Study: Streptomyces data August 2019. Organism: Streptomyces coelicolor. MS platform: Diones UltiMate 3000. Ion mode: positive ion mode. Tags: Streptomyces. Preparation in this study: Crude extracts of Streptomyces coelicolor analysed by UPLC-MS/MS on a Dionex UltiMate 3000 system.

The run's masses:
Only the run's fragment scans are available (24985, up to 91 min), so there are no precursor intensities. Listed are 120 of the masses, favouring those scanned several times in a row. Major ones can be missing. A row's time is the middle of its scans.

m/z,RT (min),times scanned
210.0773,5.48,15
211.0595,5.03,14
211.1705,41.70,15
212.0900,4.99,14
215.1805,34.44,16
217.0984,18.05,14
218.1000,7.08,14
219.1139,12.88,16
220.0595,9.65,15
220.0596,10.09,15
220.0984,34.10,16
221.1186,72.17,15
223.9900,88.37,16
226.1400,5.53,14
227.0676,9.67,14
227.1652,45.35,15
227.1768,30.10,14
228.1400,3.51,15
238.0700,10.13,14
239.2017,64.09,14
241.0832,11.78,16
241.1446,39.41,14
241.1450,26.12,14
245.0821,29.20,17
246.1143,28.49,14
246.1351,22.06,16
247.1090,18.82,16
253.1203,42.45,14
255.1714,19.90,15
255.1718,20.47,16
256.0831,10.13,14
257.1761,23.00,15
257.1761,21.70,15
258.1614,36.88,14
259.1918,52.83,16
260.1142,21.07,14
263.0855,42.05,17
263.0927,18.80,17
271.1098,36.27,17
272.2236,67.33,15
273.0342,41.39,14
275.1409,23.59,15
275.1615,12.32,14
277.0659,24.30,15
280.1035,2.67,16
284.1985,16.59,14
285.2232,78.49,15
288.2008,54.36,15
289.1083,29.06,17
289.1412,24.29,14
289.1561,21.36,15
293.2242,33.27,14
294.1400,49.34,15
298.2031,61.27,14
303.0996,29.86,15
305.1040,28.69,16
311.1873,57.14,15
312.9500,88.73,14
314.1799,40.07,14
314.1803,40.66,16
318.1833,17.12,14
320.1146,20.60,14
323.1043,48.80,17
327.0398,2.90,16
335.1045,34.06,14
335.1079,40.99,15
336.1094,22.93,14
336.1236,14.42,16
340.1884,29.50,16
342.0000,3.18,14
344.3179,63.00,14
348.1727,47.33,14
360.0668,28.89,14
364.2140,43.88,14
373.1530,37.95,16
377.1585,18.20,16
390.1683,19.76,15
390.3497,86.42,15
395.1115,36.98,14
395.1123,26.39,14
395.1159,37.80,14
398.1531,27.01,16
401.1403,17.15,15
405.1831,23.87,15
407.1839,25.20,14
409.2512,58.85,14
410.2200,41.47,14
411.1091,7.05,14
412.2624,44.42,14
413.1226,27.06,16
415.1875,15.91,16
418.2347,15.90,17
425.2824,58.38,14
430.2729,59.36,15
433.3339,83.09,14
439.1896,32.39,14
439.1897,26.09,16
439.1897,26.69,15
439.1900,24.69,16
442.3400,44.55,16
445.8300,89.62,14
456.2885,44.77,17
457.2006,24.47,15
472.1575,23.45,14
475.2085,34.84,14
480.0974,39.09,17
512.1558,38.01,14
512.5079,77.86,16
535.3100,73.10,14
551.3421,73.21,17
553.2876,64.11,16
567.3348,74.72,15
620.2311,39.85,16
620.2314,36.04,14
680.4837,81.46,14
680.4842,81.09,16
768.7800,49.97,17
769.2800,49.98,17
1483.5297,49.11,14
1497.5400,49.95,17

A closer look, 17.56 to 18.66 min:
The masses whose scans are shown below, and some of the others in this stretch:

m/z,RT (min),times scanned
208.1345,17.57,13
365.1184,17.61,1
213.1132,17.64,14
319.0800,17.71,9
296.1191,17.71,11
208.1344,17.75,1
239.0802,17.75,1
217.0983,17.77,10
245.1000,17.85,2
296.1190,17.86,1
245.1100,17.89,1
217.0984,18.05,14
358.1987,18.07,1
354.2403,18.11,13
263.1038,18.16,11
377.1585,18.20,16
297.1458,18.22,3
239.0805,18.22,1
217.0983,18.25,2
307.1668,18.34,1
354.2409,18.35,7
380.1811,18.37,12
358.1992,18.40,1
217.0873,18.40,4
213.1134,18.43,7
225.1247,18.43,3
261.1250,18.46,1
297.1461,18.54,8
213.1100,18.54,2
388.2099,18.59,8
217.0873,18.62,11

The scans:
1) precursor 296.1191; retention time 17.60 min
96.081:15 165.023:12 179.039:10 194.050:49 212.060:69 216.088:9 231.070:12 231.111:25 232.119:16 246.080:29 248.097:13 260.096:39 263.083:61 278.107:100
Tentative composition C12H18N5O2S+. Confidence 0.81.
Peak formulas, by exact mass:
  m/z 96.081 C6H10N+
  m/z 165.023 C6H5N4S+
  m/z 179.039 C7H7N4S+
  m/z 194.050 C7H8N5S+
  m/z 212.060 C7H10N5OS+ (loss of C5H8O)
  m/z 216.088 C10H10N5O+
  m/z 231.070 C11H11N4S+
  m/z 231.111 C11H13N5O+•
  m/z 232.119 C11H14N5O+ (loss of CH4OS)
  m/z 246.080 C11H12N5S+
  m/z 248.097 C11H14N5S+ (loss of CH4O2)
  m/z 260.096 C12H14N5S+ (loss of 2 H2O)
  m/z 263.083 C11H13N5OS+•
  m/z 278.107 C12H16N5OS+ (loss of H2O)

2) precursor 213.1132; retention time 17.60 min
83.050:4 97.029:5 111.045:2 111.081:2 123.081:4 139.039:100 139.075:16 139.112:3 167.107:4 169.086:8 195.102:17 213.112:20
Composition C11H17O4+; not identified further. Confidence 0.97.
Peak formulas, by exact mass:
  m/z 83.050 C5H7O+
  m/z 97.029 C5H5O2+
  m/z 123.081 C8H11O+ (loss of C3H6O3)
  m/z 139.039 C7H7O3+ (loss of C4H10O)
  m/z 139.075 C8H11O2+ (loss of C3H6O2)
  m/z 167.107 C10H15O2+ (loss of CH2O2)
  m/z 169.086 C9H13O3+ (loss of C2H4O)
  m/z 195.102 C11H15O3+ (loss of H2O)
  m/z 213.112 precursor

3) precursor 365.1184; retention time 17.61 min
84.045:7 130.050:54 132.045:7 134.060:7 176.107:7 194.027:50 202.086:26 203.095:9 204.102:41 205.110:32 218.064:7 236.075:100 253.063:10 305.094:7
Tentative composition C17H21N2O5S+. Confidence 0.53.
Peak formulas, by exact mass:
  m/z 84.045 C4H6NO+
  m/z 130.050 C5H8NO3+
  m/z 132.045 C8H6NO+
  m/z 134.060 C8H8NO+
  m/z 176.107 C11H14NO+
  m/z 194.027 C9H8NO2S+
  m/z 202.086 C12H12NO2+
  m/z 204.102 C12H14NO2+
  m/z 205.110 C12H15NO2+•
  m/z 218.064 C12H12NOS+
  m/z 236.075 C12H14NO2S+

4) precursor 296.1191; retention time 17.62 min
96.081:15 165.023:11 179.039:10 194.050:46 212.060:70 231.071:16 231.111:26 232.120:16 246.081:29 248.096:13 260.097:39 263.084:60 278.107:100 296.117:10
Tentative composition C12H18N5O2S+. Confidence 0.81.
Peak formulas, by exact mass:
  m/z 96.081 C6H10N+
  m/z 165.023 C6H5N4S+
  m/z 179.039 C7H7N4S+
  m/z 194.050 C7H8N5S+
  m/z 212.060 C7H10N5OS+ (loss of C5H8O)
  m/z 231.071 C11H11N4S+
  m/z 231.111 C11H13N5O+•
  m/z 232.120 C11H14N5O+ (loss of CH4OS)
  m/z 246.081 C11H12N5S+
  m/z 248.096 C11H14N5S+ (loss of CH4O2)
  m/z 260.097 C12H14N5S+ (loss of 2 H2O)
  m/z 263.084 C11H13N5OS+•
  m/z 278.107 C12H16N5OS+ (loss of H2O)
  m/z 296.117 precursor

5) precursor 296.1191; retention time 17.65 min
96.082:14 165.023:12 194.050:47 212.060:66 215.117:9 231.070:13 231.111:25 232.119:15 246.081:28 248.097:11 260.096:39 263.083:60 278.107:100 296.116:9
Tentative composition C12H18N5O2S+. Confidence 0.81.
Peak formulas, by exact mass:
  m/z 96.082 C6H10N+
  m/z 165.023 C6H5N4S+
  m/z 194.050 C7H8N5S+
  m/z 212.060 C7H10N5OS+ (loss of C5H8O)
  m/z 231.070 C11H11N4S+
  m/z 231.111 C11H13N5O+•
  m/z 232.119 C11H14N5O+ (loss of CH4OS)
  m/z 246.081 C11H12N5S+
  m/z 248.097 C11H14N5S+ (loss of CH4O2)
  m/z 260.096 C12H14N5S+ (loss of 2 H2O)
  m/z 263.083 C11H13N5OS+•
  m/z 278.107 C12H16N5OS+ (loss of H2O)
  m/z 296.116 precursor

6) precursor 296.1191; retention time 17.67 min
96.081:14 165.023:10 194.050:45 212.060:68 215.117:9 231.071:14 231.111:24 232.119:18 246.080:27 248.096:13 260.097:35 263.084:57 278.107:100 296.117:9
Tentative composition C12H18N5O2S+. Confidence 0.81.
Peak formulas, by exact mass:
  m/z 96.081 C6H10N+
  m/z 165.023 C6H5N4S+
  m/z 194.050 C7H8N5S+
  m/z 212.060 C7H10N5OS+ (loss of C5H8O)
  m/z 231.071 C11H11N4S+
  m/z 231.111 C11H13N5O+•
  m/z 232.119 C11H14N5O+ (loss of CH4OS)
  m/z 246.080 C11H12N5S+
  m/z 248.096 C11H14N5S+ (loss of CH4O2)
  m/z 260.097 C12H14N5S+ (loss of 2 H2O)
  m/z 263.084 C11H13N5OS+•
  m/z 278.107 C12H16N5OS+ (loss of H2O)
  m/z 296.117 precursor

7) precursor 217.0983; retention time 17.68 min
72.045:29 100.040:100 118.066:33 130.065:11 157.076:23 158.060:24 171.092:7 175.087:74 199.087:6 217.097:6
Tentatively N-Acetyl-beta-oxotryptamine, CC(=O)NCC(=O)c1c[nH]c2ccccc12 (C12H12N2O2, [M+H]+). Confidence 0.70. Class: Indoles and derivatives.
Peak formulas, by exact mass:
  m/z 72.045 C3H6NO+
  m/z 100.040 C4H6NO2+
  m/z 118.066 C8H8N+ (loss of C4H5NO2)
  m/z 130.065 C9H8N+ (loss of C3H5NO2)
  m/z 157.076 C10H9N2+ (loss of C2H4O2)
  m/z 158.060 C10H8NO+ (loss of C2H5NO)
  m/z 171.092 C11H11N2+ (loss of CH2O2)
  m/z 175.087 C10H11N2O+ (loss of C2H2O)
  m/z 199.087 C12H11N2O+ (loss of H2O)
  m/z 217.097 precursor
Chance of each structure for C12H12N2O2 [M+H]+:
  N-Acetyl-beta-oxotryptamine, CC(=O)NCC(=O)c1c[nH]c2ccccc12: 70%
  N-[(1S)-1-(1H-indol-3-yl)-2-oxoethyl]acetamide, CC(=O)NC(C=O)c1c[nH]c2ccccc12: 4%
  not listed: 26%

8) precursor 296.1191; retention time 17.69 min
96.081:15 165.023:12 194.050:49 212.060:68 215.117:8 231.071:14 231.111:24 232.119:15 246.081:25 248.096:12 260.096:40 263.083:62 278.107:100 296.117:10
Tentative composition C12H18N5O2S+. Confidence 0.81.
Peak formulas, by exact mass:
  m/z 96.081 C6H10N+
  m/z 165.023 C6H5N4S+
  m/z 194.050 C7H8N5S+
  m/z 212.060 C7H10N5OS+ (loss of C5H8O)
  m/z 231.071 C11H11N4S+
  m/z 231.111 C11H13N5O+•
  m/z 232.119 C11H14N5O+ (loss of CH4OS)
  m/z 246.081 C11H12N5S+
  m/z 248.096 C11H14N5S+ (loss of CH4O2)
  m/z 260.096 C12H14N5S+ (loss of 2 H2O)
  m/z 263.083 C11H13N5OS+•
  m/z 278.107 C12H16N5OS+ (loss of H2O)
  m/z 296.117 precursor

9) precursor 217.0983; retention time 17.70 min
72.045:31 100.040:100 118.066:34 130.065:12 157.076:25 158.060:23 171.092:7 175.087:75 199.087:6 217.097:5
Tentatively N-Acetyl-beta-oxotryptamine, CC(=O)NCC(=O)c1c[nH]c2ccccc12 (C12H12N2O2, [M+H]+). Confidence 0.70. Class: Indoles and derivatives.
Peak formulas, by exact mass:
  m/z 72.045 C3H6NO+
  m/z 100.040 C4H6NO2+
  m/z 118.066 C8H8N+ (loss of C4H5NO2)
  m/z 130.065 C9H8N+ (loss of C3H5NO2)
  m/z 157.076 C10H9N2+ (loss of C2H4O2)
  m/z 158.060 C10H8NO+ (loss of C2H5NO)
  m/z 171.092 C11H11N2+ (loss of CH2O2)
  m/z 175.087 C10H11N2O+ (loss of C2H2O)
  m/z 199.087 C12H11N2O+ (loss of H2O)
  m/z 217.097 precursor
Chance of each structure for C12H12N2O2 [M+H]+:
  N-Acetyl-beta-oxotryptamine, CC(=O)NCC(=O)c1c[nH]c2ccccc12: 70%
  N-[(1S)-1-(1H-indol-3-yl)-2-oxoethyl]acetamide, CC(=O)NC(C=O)c1c[nH]c2ccccc12: 4%
  not listed: 26%

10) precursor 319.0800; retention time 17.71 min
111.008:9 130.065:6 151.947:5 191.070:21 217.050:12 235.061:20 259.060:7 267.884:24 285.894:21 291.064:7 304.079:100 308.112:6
Low-mass fragments fit 130.065 C9H8N+, 111.008 C5H3O3+.

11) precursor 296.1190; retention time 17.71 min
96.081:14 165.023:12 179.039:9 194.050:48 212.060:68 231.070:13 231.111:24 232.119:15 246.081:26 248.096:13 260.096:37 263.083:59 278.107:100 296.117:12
Tentative composition C12H18N5O2S+. Confidence 0.81.
Peak formulas, by exact mass:
  m/z 96.081 C6H10N+
  m/z 165.023 C6H5N4S+
  m/z 179.039 C7H7N4S+
  m/z 194.050 C7H8N5S+
  m/z 212.060 C7H10N5OS+ (loss of C5H8O)
  m/z 231.070 C11H11N4S+
  m/z 231.111 C11H13N5O+•
  m/z 232.119 C11H14N5O+ (loss of CH4OS)
  m/z 246.081 C11H12N5S+
  m/z 248.096 C11H14N5S+ (loss of CH4O2)
  m/z 260.096 C12H14N5S+ (loss of 2 H2O)
  m/z 263.083 C11H13N5OS+•
  m/z 278.107 C12H16N5OS+ (loss of H2O)
  m/z 296.117 precursor

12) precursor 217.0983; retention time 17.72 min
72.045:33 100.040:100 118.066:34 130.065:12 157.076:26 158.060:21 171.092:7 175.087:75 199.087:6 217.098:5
Tentatively N-Acetyl-beta-oxotryptamine, CC(=O)NCC(=O)c1c[nH]c2ccccc12 (C12H12N2O2, [M+H]+). Confidence 0.70. Class: Indoles and derivatives.
Peak formulas, by exact mass:
  m/z 72.045 C3H6NO+
  m/z 100.040 C4H6NO2+
  m/z 118.066 C8H8N+ (loss of C4H5NO2)
  m/z 130.065 C9H8N+ (loss of C3H5NO2)
  m/z 157.076 C10H9N2+ (loss of C2H4O2)
  m/z 158.060 C10H8NO+ (loss of C2H5NO)
  m/z 171.092 C11H11N2+ (loss of CH2O2)
  m/z 175.087 C10H11N2O+ (loss of C2H2O)
  m/z 199.087 C12H11N2O+ (loss of H2O)
  m/z 217.098 precursor
Chance of each structure for C12H12N2O2 [M+H]+:
  N-Acetyl-beta-oxotryptamine, CC(=O)NCC(=O)c1c[nH]c2ccccc12: 70%
  N-[(1S)-1-(1H-indol-3-yl)-2-oxoethyl]acetamide, CC(=O)NC(C=O)c1c[nH]c2ccccc12: 4%
  not listed: 26%

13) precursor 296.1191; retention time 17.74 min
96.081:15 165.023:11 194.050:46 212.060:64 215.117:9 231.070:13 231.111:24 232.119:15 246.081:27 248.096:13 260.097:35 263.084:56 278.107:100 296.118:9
Tentative composition C12H18N5O2S+. Confidence 0.81.
Peak formulas, by exact mass:
  m/z 96.081 C6H10N+
  m/z 165.023 C6H5N4S+
  m/z 194.050 C7H8N5S+
  m/z 212.060 C7H10N5OS+ (loss of C5H8O)
  m/z 231.070 C11H11N4S+
  m/z 231.111 C11H13N5O+•
  m/z 232.119 C11H14N5O+ (loss of CH4OS)
  m/z 246.081 C11H12N5S+
  m/z 248.096 C11H14N5S+ (loss of CH4O2)
  m/z 260.097 C12H14N5S+ (loss of 2 H2O)
  m/z 263.084 C11H13N5OS+•
  m/z 278.107 C12H16N5OS+ (loss of H2O)
  m/z 296.118 precursor

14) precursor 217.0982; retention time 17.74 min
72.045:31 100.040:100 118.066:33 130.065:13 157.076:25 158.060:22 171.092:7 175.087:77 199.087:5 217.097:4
Tentatively N-Acetyl-beta-oxotryptamine, CC(=O)NCC(=O)c1c[nH]c2ccccc12 (C12H12N2O2, [M+H]+). Confidence 0.70. Class: Indoles and derivatives.
Peak formulas, by exact mass:
  m/z 72.045 C3H6NO+
  m/z 100.040 C4H6NO2+
  m/z 118.066 C8H8N+ (loss of C4H5NO2)
  m/z 130.065 C9H8N+ (loss of C3H5NO2)
  m/z 157.076 C10H9N2+ (loss of C2H4O2)
  m/z 158.060 C10H8NO+ (loss of C2H5NO)
  m/z 171.092 C11H11N2+ (loss of CH2O2)
  m/z 175.087 C10H11N2O+ (loss of C2H2O)
  m/z 199.087 C12H11N2O+ (loss of H2O)
  m/z 217.097 precursor
Chance of each structure for C12H12N2O2 [M+H]+:
  N-Acetyl-beta-oxotryptamine, CC(=O)NCC(=O)c1c[nH]c2ccccc12: 70%
  N-[(1S)-1-(1H-indol-3-yl)-2-oxoethyl]acetamide, CC(=O)NC(C=O)c1c[nH]c2ccccc12: 4%
  not listed: 26%

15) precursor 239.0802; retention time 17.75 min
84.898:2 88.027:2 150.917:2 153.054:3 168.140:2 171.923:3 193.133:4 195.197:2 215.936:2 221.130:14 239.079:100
Elutes with scan 7, and together they fit one molecule, C12H12N2O2, as [M+H]+ there and [M+Na]+ here. That would make the ion C12H12N2NaO2+.

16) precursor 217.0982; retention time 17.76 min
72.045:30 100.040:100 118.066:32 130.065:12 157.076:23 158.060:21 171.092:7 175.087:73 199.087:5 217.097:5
Tentatively N-Acetyl-beta-oxotryptamine, CC(=O)NCC(=O)c1c[nH]c2ccccc12 (C12H12N2O2, [M+H]+). Confidence 0.70. Class: Indoles and derivatives.
Peak formulas, by exact mass:
  m/z 72.045 C3H6NO+
  m/z 100.040 C4H6NO2+
  m/z 118.066 C8H8N+ (loss of C4H5NO2)
  m/z 130.065 C9H8N+ (loss of C3H5NO2)
  m/z 157.076 C10H9N2+ (loss of C2H4O2)
  m/z 158.060 C10H8NO+ (loss of C2H5NO)
  m/z 171.092 C11H11N2+ (loss of CH2O2)
  m/z 175.087 C10H11N2O+ (loss of C2H2O)
  m/z 199.087 C12H11N2O+ (loss of H2O)
  m/z 217.097 precursor
Chance of each structure for C12H12N2O2 [M+H]+:
  N-Acetyl-beta-oxotryptamine, CC(=O)NCC(=O)c1c[nH]c2ccccc12: 70%
  N-[(1S)-1-(1H-indol-3-yl)-2-oxoethyl]acetamide, CC(=O)NC(C=O)c1c[nH]c2ccccc12: 4%
  not listed: 26%

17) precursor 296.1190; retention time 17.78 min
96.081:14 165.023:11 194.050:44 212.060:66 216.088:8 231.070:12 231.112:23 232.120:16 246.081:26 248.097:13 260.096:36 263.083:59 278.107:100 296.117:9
Tentative composition C12H18N5O2S+. Confidence 0.81.
Peak formulas, by exact mass:
  m/z 96.081 C6H10N+
  m/z 165.023 C6H5N4S+
  m/z 194.050 C7H8N5S+
  m/z 212.060 C7H10N5OS+ (loss of C5H8O)
  m/z 216.088 C10H10N5O+
  m/z 231.070 C11H11N4S+
  m/z 231.112 C11H13N5O+•
  m/z 232.120 C11H14N5O+ (loss of CH4OS)
  m/z 246.081 C11H12N5S+
  m/z 248.097 C11H14N5S+ (loss of CH4O2)
  m/z 260.096 C12H14N5S+ (loss of 2 H2O)
  m/z 263.083 C11H13N5OS+•
  m/z 278.107 C12H16N5OS+ (loss of H2O)
  m/z 296.117 precursor

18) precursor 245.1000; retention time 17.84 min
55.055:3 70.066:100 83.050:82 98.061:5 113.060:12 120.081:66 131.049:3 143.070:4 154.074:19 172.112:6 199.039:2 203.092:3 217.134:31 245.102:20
Low-mass fragments fit 120.081 C8H10N+, 83.050 C5H7O+, 70.066 C4H8N+.

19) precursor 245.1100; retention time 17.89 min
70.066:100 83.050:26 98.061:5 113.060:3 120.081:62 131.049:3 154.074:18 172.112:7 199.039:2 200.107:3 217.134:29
Low-mass fragments fit 172.112 C12H14N+, 120.081 C8H10N+, 70.066 C4H8N+.

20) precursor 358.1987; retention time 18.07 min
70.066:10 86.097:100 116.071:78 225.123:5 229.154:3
C16H28N3O6+; most likely C16H27N3O6 as [M+H]+. No structure assigned. Confidence 0.97. Class: Carboxylic acids and derivatives.
Peak formulas, by exact mass:
  m/z 70.066 C4H8N+
  m/z 86.097 C5H12N+
  m/z 116.071 C5H10NO2+
  m/z 225.123 C11H17N2O3+
Chance of each structure for C16H27N3O6 [M+H]+:
  CCC(C)C(NC(=O)C(CO)NC(C)=O)C(=O)N1CCCC1C(=O)O (in silico): 12%
  not listed: 88%

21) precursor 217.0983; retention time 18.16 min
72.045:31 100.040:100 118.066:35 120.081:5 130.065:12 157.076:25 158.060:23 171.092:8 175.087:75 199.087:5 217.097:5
Composition C12H13N2O2+; not identified further. Confidence 1.00. Class: Indoles and derivatives.
Peak formulas, by exact mass:
  m/z 72.045 C3H6NO+
  m/z 100.040 C4H6NO2+
  m/z 118.066 C8H8N+ (loss of C4H5NO2)
  m/z 120.081 C8H10N+ (loss of C4H3NO2)
  m/z 130.065 C9H8N+ (loss of C3H5NO2)
  m/z 157.076 C10H9N2+ (loss of C2H4O2)
  m/z 158.060 C10H8NO+ (loss of C2H5NO)
  m/z 171.092 C11H11N2+ (loss of CH2O2)
  m/z 175.087 C10H11N2O+ (loss of C2H2O)
  m/z 199.087 C12H11N2O+ (loss of H2O)
  m/z 217.097 precursor

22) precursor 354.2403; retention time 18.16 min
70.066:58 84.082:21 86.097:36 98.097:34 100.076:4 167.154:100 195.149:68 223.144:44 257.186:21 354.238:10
C18H32N3O4+; most likely C18H31N3O4 as [M+H]+. No structure assigned. Confidence 0.94. Class: Carboxylic acids and derivatives.
Peak formulas, by exact mass:
  m/z 70.066 C4H8N+
  m/z 84.082 C5H10N+
  m/z 86.097 C5H12N+
  m/z 98.097 C6H12N+
  m/z 100.076 C5H10NO+
  m/z 167.154 C10H19N2+
  m/z 195.149 C11H19N2O+
  m/z 223.144 C12H19N2O2+
  m/z 257.186 C13H25N2O3+ (loss of C5H7NO)
  m/z 354.238 precursor

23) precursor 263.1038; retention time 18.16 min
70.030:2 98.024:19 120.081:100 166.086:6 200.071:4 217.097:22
C13H15N2O4+; most likely C13H14N2O4 as [M+H]+. No structure assigned. Confidence 0.99. Class: Carboxylic acids and derivatives.
Peak formulas, by exact mass:
  m/z 98.024 C4H4NO2+
  m/z 120.081 C8H10N+
  m/z 166.086 C9H12NO2+ (loss of C4H3NO2)
  m/z 217.097 C12H13N2O2+ (loss of CH2O2)
Chance of each structure for C13H14N2O4 [M+H]+:
  NC(=O)C=CC(=O)NC(Cc1ccccc1)C(=O)O (in silico): 16%
  not listed: 84%

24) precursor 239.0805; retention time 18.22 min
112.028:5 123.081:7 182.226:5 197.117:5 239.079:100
Tentative composition C12H12N2NaO2+. Confidence 0.51.
Peak formulas, by exact mass:
  m/z 123.081 C8H11O+
  m/z 239.079 precursor

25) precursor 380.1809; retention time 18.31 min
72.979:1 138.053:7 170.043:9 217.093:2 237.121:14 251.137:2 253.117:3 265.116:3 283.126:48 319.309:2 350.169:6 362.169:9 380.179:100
C16H27N3NaO6+; most likely C16H27N3O6 as [M+Na]+. No structure assigned. Confidence 0.99. Class: Carboxylic acids and derivatives.
Peak formulas, by exact mass:
  m/z 138.053 C5H9NNaO2+
  m/z 170.043 C5H9NNaO4+
  m/z 237.121 C10H18N2NaO3+
  m/z 251.137 C11H20N2NaO3+
  m/z 253.117 C10H18N2NaO4+
  m/z 265.116 C11H18N2NaO4+
  m/z 283.126 C11H20N2NaO5+ (loss of C5H7NO)
  m/z 350.169 C15H25N3NaO5+ (loss of CH2O)
  m/z 362.169 C16H25N3NaO5+ (loss of H2O)
  m/z 380.179 precursor

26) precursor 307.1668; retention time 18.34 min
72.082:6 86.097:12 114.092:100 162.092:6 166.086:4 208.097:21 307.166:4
C16H23N2O4+; most likely C16H22N2O4 as [M+H]+. No structure assigned. Confidence 0.99. Class: Carboxylic acids and derivatives.
Peak formulas, by exact mass:
  m/z 72.082 C4H10N+
  m/z 86.097 C5H12N+
  m/z 114.092 C6H12NO+
  m/z 162.092 C10H12NO+
  m/z 166.086 C9H12NO2+
  m/z 208.097 C11H14NO3+ (loss of C5H9NO)
  m/z 307.166 precursor

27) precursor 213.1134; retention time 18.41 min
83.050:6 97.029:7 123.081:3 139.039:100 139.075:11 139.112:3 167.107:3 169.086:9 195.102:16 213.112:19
Composition C11H17O4+; not identified further. Confidence 0.97.
Peak formulas, by exact mass:
  m/z 83.050 C5H7O+
  m/z 97.029 C5H5O2+
  m/z 139.039 C7H7O3+ (loss of C4H10O)
  m/z 139.075 C8H11O2+ (loss of C3H6O2)
  m/z 169.086 C9H13O3+ (loss of C2H4O)
  m/z 195.102 C11H15O3+ (loss of H2O)
  m/z 213.112 precursor

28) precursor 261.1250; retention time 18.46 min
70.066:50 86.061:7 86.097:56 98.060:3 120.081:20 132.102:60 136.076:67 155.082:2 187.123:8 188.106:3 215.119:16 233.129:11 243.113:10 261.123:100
Composition C14H17N2O3+; not identified further. Confidence 1.00. Class: Carboxylic acids and derivatives.
Peak formulas, by exact mass:
  m/z 70.066 C4H8N+
  m/z 86.061 C4H8NO+
  m/z 86.097 C5H12N+
  m/z 98.060 C5H8NO+
  m/z 120.081 C8H10N+
  m/z 136.076 C8H10NO+
  m/z 187.123 C12H15N2+ (loss of C2H2O3)
  m/z 215.119 C13H15N2O+ (loss of CH2O2)
  m/z 233.129 C13H17N2O2+ (loss of CO)
  m/z 243.113 C14H15N2O2+ (loss of H2O)
  m/z 261.123 precursor

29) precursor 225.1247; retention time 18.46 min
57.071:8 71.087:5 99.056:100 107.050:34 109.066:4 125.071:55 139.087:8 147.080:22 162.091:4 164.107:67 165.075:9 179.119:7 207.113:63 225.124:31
C11H17N2O3+; most likely C11H16N2O3 as [M+H]+. No structure assigned. Confidence 0.97.
Peak formulas, by exact mass:
  m/z 57.071 C4H9+
  m/z 99.056 C4H7N2O+
  m/z 107.050 C7H7O+
  m/z 109.066 C7H9O+
  m/z 125.071 C6H9N2O+
  m/z 139.087 C7H11N2O+ (loss of C4H6O2)
  m/z 147.080 C10H11O+ (loss of CH6N2O2)
  m/z 162.091 C10H12NO+ (loss of CH5NO2)
  m/z 164.107 C10H14NO+ (loss of CH3NO2)
  m/z 179.119 C10H15N2O+ (loss of CH2O2)
  m/z 207.113 C11H15N2O2+ (loss of H2O)
  m/z 225.124 precursor

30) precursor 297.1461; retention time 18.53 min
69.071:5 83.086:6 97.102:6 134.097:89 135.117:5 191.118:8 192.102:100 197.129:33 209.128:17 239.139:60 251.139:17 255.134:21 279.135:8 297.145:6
C14H21N2O5+; most likely C14H20N2O5 as [M+H]+. No structure assigned. Confidence 0.97. Class: Carboxylic acids and derivatives.
Peak formulas, by exact mass:
  m/z 69.071 C5H9+
  m/z 83.086 C6H11+
  m/z 97.102 C7H13+
  m/z 134.097 C9H12N+
  m/z 135.117 C10H15+
  m/z 191.118 C11H15N2O+
  m/z 192.102 C11H14NO2+
  m/z 197.129 C10H17N2O2+
  m/z 209.128 C11H17N2O2+ (loss of C3H4O3)
  m/z 239.139 C12H19N2O3+ (loss of C2H2O2)
  m/z 251.139 C13H19N2O3+ (loss of CH2O2)
  m/z 255.134 C12H19N2O4+ (loss of C2H2O)
  m/z 279.135 C14H19N2O4+ (loss of H2O)
  m/z 297.145 precursor
Chance of each structure for C14H20N2O5 [M+H]+:
  CC(=O)NC(CCCCn1cccc1C(=O)CO)C(=O)O (in silico): 11%
  CC(=O)NC(CCCCn1c(C=O)ccc1CO)C(=O)O (in silico): 3%
  not listed: 86%

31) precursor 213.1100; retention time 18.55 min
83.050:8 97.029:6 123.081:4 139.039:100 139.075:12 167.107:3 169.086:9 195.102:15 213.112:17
Not annotated.

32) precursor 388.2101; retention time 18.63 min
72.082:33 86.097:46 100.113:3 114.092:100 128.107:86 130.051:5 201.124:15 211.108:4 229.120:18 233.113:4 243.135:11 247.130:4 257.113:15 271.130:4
C17H30N3O7+; most likely C17H29N3O7 as [M+H]+. No structure assigned. Confidence 0.98.
Peak formulas, by exact mass:
  m/z 72.082 C4H10N+
  m/z 86.097 C5H12N+
  m/z 114.092 C6H12NO+
  m/z 128.107 C7H14NO+
  m/z 130.051 C5H8NO3+
  m/z 201.124 C9H17N2O3+
  m/z 229.120 C10H17N2O4+
  m/z 243.135 C11H19N2O4+
  m/z 257.113 C11H17N2O5+
  m/z 271.130 C12H19N2O5+

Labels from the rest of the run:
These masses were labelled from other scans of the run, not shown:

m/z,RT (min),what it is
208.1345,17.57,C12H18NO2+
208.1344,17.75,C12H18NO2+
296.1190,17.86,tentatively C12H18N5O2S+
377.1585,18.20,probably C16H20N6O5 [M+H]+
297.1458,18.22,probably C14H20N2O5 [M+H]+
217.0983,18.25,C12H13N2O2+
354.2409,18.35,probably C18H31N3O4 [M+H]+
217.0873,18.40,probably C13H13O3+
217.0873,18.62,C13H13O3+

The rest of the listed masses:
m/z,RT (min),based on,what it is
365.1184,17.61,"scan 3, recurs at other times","tentatively C17H21N2O5S+ (perhaps background, or a peak's tail)"
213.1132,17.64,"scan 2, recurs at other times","C11H17O4+ (perhaps background, or a peak's tail)"
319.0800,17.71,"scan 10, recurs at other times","unlabelled (perhaps background, or a peak's tail)"
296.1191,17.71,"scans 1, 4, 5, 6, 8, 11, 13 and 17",tentatively C12H18N5O2S+
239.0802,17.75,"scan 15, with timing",probably [M+Na]+ of the molecule that gives 217.0983 (tentatively N-Acetyl-beta-oxotryptamine)
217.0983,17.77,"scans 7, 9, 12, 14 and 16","tentatively N-Acetyl-beta-oxotryptamine, C12H12N2O2 [M+H]+"
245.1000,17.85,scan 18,unlabelled
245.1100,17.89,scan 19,unlabelled
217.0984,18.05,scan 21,C12H13N2O2+
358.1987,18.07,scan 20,probably C16H27N3O6 [M+H]+
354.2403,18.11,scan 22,probably C18H31N3O4 [M+H]+
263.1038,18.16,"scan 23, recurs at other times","probably C13H14N2O4 [M+H]+ (perhaps background, or a peak's tail)"
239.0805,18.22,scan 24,tentatively C12H12N2NaO2+
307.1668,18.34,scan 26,probably C16H22N2O4 [M+H]+
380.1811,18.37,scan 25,probably C16H27N3O6 [M+Na]+
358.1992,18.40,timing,probably [M+H]+ of the molecule that gives 380.1811 (C16H27N3O6)
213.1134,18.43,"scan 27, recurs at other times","C11H17O4+ (perhaps background, or a peak's tail)"
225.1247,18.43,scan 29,probably C11H16N2O3 [M+H]+
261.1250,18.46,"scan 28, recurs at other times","C14H17N2O3+ (perhaps background, or a peak's tail)"
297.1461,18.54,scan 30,probably C14H20N2O5 [M+H]+
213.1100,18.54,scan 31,unlabelled
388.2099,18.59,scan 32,probably C17H29N3O7 [M+H]+

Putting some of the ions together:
- At 17.77 min, 2 masses probably come from one molecule, tentatively N-Acetyl-beta-oxotryptamine (C12H12N2O2): 217.0983 [M+H]+ and 239.0802 [M+Na]+.
- At 18.37 min, 2 masses probably come from one molecule, C16H27N3O6: 380.1811 [M+Na]+ and 358.1992 [M+H]+.